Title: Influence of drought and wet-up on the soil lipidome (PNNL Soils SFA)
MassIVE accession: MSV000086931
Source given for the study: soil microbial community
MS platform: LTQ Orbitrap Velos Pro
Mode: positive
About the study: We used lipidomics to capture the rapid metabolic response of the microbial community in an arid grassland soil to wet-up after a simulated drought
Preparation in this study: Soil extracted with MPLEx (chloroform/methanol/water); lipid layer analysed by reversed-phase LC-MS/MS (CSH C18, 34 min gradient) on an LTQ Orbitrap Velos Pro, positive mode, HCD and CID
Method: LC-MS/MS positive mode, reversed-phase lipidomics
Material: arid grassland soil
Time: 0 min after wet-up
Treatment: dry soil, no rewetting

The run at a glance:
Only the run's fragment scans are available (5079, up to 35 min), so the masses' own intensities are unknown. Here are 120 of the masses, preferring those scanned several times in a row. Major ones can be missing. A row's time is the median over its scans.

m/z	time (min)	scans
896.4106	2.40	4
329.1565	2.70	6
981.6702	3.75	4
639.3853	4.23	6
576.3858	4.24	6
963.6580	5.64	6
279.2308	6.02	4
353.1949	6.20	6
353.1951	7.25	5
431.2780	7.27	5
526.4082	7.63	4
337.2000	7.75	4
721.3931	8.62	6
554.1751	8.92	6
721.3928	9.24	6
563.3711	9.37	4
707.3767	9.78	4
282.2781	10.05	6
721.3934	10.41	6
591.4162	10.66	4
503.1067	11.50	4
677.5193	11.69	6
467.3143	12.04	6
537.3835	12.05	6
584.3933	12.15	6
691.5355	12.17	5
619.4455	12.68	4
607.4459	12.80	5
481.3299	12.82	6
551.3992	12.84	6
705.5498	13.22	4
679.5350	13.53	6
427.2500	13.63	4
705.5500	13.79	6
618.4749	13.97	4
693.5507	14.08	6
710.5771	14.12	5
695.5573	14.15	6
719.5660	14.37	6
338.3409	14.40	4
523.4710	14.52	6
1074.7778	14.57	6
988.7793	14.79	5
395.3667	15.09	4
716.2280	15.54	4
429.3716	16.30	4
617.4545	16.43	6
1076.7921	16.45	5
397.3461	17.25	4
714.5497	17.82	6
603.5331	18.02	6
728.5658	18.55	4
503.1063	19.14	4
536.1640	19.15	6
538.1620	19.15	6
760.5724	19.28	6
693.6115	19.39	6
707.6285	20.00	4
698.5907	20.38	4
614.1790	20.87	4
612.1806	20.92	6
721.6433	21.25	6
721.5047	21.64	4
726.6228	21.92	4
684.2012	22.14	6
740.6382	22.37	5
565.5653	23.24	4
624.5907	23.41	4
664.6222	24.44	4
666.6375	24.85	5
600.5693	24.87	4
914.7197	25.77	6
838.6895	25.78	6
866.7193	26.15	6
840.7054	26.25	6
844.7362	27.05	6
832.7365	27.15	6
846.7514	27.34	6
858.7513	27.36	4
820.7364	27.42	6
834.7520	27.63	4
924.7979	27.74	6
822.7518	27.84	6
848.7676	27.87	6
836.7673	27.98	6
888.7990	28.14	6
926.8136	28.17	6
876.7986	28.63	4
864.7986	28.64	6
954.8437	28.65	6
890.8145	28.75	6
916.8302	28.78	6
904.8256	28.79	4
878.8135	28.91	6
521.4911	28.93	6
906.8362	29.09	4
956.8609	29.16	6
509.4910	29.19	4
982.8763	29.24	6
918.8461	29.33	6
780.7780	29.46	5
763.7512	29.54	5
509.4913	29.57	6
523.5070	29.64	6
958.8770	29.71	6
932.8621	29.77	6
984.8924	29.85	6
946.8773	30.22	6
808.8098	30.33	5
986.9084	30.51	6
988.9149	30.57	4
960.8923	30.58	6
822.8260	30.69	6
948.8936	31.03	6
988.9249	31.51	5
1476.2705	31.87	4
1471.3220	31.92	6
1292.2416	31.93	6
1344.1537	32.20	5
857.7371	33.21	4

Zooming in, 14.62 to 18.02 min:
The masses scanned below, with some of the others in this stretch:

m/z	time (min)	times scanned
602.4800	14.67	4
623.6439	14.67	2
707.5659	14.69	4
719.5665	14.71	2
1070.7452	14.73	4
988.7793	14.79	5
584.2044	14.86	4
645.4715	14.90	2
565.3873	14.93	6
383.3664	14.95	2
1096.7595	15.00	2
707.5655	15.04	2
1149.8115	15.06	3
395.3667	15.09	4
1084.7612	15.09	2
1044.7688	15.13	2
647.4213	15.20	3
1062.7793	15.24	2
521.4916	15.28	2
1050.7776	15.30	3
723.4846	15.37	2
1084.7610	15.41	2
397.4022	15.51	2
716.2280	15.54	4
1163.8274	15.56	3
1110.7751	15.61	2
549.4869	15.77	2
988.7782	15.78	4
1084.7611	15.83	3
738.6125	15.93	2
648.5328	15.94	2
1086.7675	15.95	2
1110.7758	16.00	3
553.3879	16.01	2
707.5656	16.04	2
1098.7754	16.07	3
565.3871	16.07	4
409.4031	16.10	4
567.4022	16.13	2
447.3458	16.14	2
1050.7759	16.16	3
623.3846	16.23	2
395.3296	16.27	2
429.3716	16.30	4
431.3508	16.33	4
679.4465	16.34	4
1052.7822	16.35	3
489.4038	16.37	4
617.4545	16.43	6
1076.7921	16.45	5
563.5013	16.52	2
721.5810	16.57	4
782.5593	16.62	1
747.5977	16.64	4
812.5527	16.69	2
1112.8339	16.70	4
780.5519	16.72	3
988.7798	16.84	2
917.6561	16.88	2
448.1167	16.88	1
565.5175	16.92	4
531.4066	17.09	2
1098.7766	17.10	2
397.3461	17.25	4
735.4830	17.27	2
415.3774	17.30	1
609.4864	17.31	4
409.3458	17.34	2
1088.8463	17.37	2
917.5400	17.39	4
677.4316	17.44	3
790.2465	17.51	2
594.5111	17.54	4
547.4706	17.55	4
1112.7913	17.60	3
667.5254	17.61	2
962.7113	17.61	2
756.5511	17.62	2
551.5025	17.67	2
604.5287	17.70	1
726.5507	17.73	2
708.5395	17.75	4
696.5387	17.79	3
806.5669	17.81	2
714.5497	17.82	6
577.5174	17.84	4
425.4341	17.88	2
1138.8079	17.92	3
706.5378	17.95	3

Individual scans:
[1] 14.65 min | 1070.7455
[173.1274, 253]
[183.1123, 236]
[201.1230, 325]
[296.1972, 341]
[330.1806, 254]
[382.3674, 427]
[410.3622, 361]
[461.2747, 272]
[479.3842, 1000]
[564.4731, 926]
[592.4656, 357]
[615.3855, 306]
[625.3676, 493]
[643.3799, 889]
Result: No formula scored well. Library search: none.

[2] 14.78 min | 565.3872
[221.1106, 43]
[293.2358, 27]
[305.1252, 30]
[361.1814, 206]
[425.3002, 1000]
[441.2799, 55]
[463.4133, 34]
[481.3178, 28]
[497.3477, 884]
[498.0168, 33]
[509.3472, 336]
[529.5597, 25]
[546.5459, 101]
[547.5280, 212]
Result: Best ion formula, uncertain: C36H53O5+. A better scan would help confirm this. Much of the strong signal is not assigned to this ion.

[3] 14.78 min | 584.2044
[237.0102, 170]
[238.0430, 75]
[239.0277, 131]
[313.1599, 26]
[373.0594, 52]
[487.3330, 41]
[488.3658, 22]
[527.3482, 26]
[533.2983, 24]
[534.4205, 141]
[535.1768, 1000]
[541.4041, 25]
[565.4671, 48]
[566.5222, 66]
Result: Tentative formulas, best first: C29H34N3O8S+ 0.10. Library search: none.

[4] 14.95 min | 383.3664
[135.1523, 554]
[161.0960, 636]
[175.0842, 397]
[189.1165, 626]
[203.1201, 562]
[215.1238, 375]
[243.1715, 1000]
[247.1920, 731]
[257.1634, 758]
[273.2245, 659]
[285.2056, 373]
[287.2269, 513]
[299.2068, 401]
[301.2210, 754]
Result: Ion formula C28H47+; adduct and structure open. A better scan would help confirm this. Much of the strong signal is not assigned to this ion.

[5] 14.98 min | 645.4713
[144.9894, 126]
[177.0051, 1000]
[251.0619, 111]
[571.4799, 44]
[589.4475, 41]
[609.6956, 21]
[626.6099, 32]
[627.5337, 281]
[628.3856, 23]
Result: Best ion formula, uncertain: C39H65O7+. A better scan would help confirm this. Much of the strong signal is not assigned to this ion.

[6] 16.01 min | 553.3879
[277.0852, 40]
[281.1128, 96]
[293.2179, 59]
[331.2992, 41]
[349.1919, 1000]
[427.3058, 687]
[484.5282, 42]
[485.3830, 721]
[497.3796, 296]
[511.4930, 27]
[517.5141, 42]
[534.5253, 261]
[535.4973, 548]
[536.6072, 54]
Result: Best ion formula, uncertain: C35H53O5+. A better scan would help confirm this. Much of the strong signal is not assigned to this ion.

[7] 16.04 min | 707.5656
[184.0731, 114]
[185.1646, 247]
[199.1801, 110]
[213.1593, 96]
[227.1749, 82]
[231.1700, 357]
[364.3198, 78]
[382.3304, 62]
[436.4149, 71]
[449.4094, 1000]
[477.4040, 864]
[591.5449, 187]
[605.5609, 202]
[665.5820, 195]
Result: Tentative formulas, best first: C40H75N4O6+ 0.16. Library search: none.

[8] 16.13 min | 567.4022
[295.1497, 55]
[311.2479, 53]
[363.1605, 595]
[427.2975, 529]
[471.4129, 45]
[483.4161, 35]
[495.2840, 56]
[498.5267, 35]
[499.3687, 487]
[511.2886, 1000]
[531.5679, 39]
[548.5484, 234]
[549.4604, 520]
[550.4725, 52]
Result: Best ion formula, uncertain: C36H55O5+. A better scan would help confirm this. Much of the strong signal is not assigned to this ion.

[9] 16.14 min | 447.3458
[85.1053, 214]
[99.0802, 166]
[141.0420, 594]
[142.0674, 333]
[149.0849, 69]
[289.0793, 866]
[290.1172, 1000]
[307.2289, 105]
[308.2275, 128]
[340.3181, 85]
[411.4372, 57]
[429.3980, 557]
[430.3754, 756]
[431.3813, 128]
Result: Best ion formula, uncertain: C28H47O4+. Much of the strong signal is not assigned to this ion.

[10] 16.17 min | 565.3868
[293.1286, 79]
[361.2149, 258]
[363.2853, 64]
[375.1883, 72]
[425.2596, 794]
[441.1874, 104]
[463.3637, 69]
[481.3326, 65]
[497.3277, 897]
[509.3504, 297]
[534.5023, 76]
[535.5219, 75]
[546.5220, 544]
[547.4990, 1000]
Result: Best ion formula, uncertain: C36H53O5+. A better scan would help confirm this.

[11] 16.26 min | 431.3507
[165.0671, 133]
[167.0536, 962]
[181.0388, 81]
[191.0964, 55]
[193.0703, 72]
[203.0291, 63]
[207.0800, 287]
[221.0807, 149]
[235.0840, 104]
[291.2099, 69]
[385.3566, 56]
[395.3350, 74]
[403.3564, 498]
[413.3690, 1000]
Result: Best ion formula, uncertain: C28H47O3+. A better scan would help confirm this. Much of the strong signal is not assigned to this ion.

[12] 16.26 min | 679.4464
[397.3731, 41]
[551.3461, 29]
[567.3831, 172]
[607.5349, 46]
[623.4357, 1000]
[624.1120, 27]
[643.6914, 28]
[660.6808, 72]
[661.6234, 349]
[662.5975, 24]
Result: Best ion formula, uncertain: C42H64O5P+. A better scan would help confirm this. Much of the strong signal is not assigned to this ion.

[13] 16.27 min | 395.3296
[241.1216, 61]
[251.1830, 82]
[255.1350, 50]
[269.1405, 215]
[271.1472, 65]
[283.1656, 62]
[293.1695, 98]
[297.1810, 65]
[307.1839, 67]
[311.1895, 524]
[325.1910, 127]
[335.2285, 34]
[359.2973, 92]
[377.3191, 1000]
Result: Best ion formula, uncertain: C28H43O+. Confidence 0.55. Class: Steroids and steroid derivatives.
Chance of each structure for C28H42O [M+H]+:
  dehydroergosterol, CC(C)C(C)C=CC(C)C1CCC2C3=CC=C4CC(O)CCC4(C)C3=CCC21C 0.22
  Ergosta-4,6,8,22E-tetraen-11beta-OL, CC(C)C(C)C=CC(C)C1CCC2C3=C(C(O)CC21C)C1(C)CCCC=C1C=C3 0.04
  (3beta,22E,24R)-Ergosta-4,6,8(14),22-tetraen-3-ol, CC(C)C(C)C=CC(C)C1CCC2=C3C=CC4=CC(O)CCC4(C)C3CCC21C 0.04
  not listed 0.70
Peak formulas, by exact mass:
  377.3191 = C28H41+ (loss of H2O)

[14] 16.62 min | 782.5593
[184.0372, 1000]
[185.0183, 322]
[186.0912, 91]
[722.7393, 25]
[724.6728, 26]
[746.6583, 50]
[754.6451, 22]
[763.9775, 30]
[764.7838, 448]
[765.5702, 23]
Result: Tentatively the lipid PC 36:5 (C44H78NO8P, [M+H]+). What was isolated is the M+2 isotope of that ion. Confidence 0.52.

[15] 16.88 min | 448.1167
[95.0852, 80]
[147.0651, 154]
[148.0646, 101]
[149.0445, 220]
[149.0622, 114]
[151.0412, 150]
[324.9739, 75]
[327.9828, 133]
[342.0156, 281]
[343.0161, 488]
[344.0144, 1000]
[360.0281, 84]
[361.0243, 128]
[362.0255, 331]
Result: Small ions: 147.0651 C6H11O4+, 95.0852 C7H11+. No formula scored well. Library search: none.

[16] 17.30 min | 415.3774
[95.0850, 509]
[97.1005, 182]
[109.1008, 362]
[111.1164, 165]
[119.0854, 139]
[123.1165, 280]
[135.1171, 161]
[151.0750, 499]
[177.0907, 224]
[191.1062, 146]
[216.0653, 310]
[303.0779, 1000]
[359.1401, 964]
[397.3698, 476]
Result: Ion C25H51O4+, likely [M+H]+ of C25H50O4; structure open.

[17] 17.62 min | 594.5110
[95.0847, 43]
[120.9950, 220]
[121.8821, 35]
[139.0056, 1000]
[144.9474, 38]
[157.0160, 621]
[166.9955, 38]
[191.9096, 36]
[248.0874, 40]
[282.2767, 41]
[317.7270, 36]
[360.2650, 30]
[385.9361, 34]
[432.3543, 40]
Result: Reads as inorganic or metal-containing ion. A better scan would help confirm this. Confidence 0.78.

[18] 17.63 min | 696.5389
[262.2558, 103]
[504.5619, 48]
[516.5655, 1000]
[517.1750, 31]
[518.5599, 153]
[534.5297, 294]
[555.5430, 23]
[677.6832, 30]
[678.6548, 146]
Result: Reads as inorganic or metal-containing ion. A better scan would help confirm this. Confidence 0.78.

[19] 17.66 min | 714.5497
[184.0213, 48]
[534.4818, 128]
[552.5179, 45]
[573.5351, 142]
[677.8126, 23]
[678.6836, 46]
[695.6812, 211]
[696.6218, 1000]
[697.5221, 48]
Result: Best ion formula, uncertain: C40H76NO9+. A better scan would help confirm this. Much of the strong signal is not assigned to this ion.

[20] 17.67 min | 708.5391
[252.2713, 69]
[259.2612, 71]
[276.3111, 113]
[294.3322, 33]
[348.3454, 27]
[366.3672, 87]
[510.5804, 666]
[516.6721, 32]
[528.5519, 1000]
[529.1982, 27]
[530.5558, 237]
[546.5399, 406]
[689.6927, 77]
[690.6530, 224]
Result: Ion formula C41H74NO8+; adduct and structure open. A better scan would help confirm this.

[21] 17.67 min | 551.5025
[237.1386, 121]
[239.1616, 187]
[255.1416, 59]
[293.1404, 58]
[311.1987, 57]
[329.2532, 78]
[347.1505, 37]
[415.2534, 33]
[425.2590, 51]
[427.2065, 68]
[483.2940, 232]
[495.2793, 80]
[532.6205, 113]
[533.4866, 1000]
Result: Ion formula C35H67O4+; adduct and structure open. A better scan would help confirm this.

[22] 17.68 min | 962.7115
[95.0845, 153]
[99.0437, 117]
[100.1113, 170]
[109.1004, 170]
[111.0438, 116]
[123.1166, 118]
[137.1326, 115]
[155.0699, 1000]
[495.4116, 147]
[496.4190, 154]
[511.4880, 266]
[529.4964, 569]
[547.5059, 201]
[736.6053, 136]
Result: Small ions: 155.0699 C8H11O3+, 137.1326 C10H17+, 123.1166 C9H15+, 111.0438 C6H7O2+, 109.1004 C8H13+, 100.1113 C6H14N+, 99.0437 C5H7O2+. No formula scored well. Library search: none.

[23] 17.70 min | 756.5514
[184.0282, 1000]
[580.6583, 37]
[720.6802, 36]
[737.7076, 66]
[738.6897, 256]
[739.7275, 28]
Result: Best ion formula, uncertain: C42H79NO8P+. A better scan would help confirm this. Confidence 0.72.
Peak formulas, by exact mass:
  184.0282 = C8H9O3P+•

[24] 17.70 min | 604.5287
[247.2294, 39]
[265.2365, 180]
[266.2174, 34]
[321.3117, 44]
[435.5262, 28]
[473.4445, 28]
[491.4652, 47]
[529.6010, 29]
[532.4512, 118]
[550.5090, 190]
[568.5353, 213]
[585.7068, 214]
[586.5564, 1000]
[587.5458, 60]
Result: Reads as inorganic or metal-containing ion. Confidence 0.65.

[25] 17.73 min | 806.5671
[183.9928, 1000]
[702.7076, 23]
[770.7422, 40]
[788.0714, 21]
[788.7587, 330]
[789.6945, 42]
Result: Best ion formula, uncertain: C46H81NO8P+. A better scan would help confirm this.

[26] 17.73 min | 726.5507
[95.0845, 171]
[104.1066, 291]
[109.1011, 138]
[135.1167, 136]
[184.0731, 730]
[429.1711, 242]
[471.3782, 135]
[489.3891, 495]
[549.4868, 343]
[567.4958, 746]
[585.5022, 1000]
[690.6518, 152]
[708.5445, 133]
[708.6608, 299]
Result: Small ions: 135.1167 C10H15+, 109.1011 C8H13+, 104.1066 C5H14NO+. No formula scored well. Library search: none.

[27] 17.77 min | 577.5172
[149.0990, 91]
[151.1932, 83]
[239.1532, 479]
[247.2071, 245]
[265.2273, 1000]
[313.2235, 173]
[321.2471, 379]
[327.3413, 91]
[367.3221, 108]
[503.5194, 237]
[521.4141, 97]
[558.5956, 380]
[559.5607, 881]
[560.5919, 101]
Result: Best ion formula, uncertain: C37H69O4+.

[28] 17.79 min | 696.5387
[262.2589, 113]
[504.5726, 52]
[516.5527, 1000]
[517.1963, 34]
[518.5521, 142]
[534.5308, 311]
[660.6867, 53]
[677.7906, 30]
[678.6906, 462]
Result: Best ion formula, uncertain: C40H74NO8+. A better scan would help confirm this.

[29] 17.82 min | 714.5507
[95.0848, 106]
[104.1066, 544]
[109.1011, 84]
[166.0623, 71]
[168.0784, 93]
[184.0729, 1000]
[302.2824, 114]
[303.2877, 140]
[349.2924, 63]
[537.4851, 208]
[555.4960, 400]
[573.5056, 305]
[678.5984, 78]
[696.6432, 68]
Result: Small ions: 109.1011 C8H13+, 104.1066 C5H14NO+, 95.0848 C7H11+. No formula scored well. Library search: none.

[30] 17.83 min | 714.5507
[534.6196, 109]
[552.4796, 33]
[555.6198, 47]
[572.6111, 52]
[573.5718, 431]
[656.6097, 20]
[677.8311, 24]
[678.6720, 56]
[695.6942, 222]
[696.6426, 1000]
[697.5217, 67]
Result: Best ion formula, uncertain: C40H76NO9+. A better scan would help confirm this. Much of the strong signal is not assigned to this ion.

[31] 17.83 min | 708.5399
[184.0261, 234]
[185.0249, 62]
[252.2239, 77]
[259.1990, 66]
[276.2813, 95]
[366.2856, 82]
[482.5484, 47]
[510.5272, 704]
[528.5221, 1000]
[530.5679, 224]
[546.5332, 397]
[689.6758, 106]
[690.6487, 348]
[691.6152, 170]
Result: Best ion formula, uncertain: C41H74NO8+. A better scan would help confirm this.

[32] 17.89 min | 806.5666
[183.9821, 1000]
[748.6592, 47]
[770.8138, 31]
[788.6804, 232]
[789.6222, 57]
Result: Best ion formula, uncertain: C46H81NO8P+. Much of the strong signal is not assigned to this ion.

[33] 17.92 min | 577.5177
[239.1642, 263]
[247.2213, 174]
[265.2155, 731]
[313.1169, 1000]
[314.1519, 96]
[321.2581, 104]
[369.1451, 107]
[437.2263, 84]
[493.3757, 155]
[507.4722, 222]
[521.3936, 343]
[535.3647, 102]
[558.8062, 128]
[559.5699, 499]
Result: Best ion formula, uncertain: C37H69O4+.

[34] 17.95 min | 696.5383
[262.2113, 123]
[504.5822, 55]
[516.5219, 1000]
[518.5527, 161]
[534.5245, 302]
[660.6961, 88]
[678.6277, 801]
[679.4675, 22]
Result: Reads as inorganic or metal-containing ion. Confidence 0.80.

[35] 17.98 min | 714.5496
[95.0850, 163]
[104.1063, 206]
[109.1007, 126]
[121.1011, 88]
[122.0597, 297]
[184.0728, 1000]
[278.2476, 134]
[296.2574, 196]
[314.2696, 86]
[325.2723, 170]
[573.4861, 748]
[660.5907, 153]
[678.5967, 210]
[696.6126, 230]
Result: Small ions: 122.0597 C7H8NO+, 121.1011 C9H13+, 109.1007 C8H13+, 104.1063 C5H14NO+, 95.0850 C7H11+. No formula scored well. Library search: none.

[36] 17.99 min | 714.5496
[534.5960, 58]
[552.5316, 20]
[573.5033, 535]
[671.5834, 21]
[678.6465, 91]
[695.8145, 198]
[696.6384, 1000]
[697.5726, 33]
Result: Best ion formula, uncertain: C40H76NO9+. A better scan would help confirm this. Much of the strong signal is not assigned to this ion.

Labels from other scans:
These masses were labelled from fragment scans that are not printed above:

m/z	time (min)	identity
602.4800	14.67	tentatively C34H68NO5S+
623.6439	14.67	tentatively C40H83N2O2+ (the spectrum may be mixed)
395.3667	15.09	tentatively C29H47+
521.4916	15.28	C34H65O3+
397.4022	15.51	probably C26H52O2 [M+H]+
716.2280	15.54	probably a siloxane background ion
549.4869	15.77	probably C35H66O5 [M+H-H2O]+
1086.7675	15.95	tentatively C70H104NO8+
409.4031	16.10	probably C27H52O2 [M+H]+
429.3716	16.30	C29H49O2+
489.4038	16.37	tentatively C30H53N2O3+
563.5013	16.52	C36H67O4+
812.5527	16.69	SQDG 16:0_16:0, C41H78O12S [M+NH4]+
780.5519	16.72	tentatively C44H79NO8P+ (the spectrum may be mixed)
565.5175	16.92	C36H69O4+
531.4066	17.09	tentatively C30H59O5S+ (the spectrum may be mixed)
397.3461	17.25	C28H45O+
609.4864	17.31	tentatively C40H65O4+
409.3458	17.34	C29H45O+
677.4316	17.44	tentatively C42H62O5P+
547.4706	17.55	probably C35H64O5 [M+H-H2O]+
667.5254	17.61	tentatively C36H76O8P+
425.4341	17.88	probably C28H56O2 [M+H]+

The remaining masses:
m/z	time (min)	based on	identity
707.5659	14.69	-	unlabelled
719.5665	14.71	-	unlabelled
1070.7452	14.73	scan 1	unlabelled
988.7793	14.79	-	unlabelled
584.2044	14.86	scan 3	unlabelled
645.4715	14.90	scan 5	tentatively C39H65O7+ (the spectrum may be mixed)
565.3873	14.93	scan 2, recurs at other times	tentatively C36H53O5+ (the spectrum may be mixed) (perhaps background, or a peak's tail)
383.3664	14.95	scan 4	probably C28H47+ (the spectrum may be mixed)
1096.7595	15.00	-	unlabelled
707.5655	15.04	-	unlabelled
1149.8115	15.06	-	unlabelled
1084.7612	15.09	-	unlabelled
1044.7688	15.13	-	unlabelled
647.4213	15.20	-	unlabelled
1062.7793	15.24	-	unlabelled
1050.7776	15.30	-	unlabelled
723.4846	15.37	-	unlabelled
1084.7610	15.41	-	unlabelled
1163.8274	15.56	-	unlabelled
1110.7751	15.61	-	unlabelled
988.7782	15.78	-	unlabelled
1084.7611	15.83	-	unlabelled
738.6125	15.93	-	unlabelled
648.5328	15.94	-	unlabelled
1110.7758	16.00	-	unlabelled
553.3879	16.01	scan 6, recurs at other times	tentatively C35H53O5+ (the spectrum may be mixed) (perhaps background, or a peak's tail)
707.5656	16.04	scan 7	unlabelled
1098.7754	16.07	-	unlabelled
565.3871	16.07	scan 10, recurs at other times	tentatively C36H53O5+ (perhaps background, or a peak's tail)
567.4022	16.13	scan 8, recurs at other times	tentatively C36H55O5+ (the spectrum may be mixed) (perhaps background, or a peak's tail)
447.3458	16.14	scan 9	tentatively C28H47O4+ (the spectrum may be mixed)
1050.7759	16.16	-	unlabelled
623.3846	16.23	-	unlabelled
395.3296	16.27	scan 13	tentatively C28H43O+
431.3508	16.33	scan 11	tentatively C28H47O3+ (the spectrum may be mixed)
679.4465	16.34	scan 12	tentatively C42H64O5P+ (the spectrum may be mixed)
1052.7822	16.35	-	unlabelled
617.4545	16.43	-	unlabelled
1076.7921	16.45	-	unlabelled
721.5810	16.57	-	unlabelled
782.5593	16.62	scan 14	perhaps an isotope peak of C44H79NO8P+
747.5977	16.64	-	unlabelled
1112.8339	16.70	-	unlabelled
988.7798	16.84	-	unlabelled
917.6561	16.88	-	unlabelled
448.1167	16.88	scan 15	unlabelled
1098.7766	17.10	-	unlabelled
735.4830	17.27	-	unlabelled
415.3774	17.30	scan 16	probably C25H50O4 [M+H]+
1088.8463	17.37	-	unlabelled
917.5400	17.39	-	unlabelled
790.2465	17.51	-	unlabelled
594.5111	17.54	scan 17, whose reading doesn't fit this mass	unlabelled
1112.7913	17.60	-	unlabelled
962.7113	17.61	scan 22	unlabelled
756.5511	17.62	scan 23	tentatively C42H79NO8P+
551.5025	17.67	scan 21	probably C35H67O4+
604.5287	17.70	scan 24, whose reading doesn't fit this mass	unlabelled
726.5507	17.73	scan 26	unlabelled
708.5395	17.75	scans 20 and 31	probably C41H74NO8+
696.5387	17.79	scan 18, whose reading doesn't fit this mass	unlabelled
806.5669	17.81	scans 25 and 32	tentatively C46H81NO8P+
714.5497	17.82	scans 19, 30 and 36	tentatively C40H76NO9+ (the spectrum may be mixed)
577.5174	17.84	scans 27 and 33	tentatively C37H69O4+
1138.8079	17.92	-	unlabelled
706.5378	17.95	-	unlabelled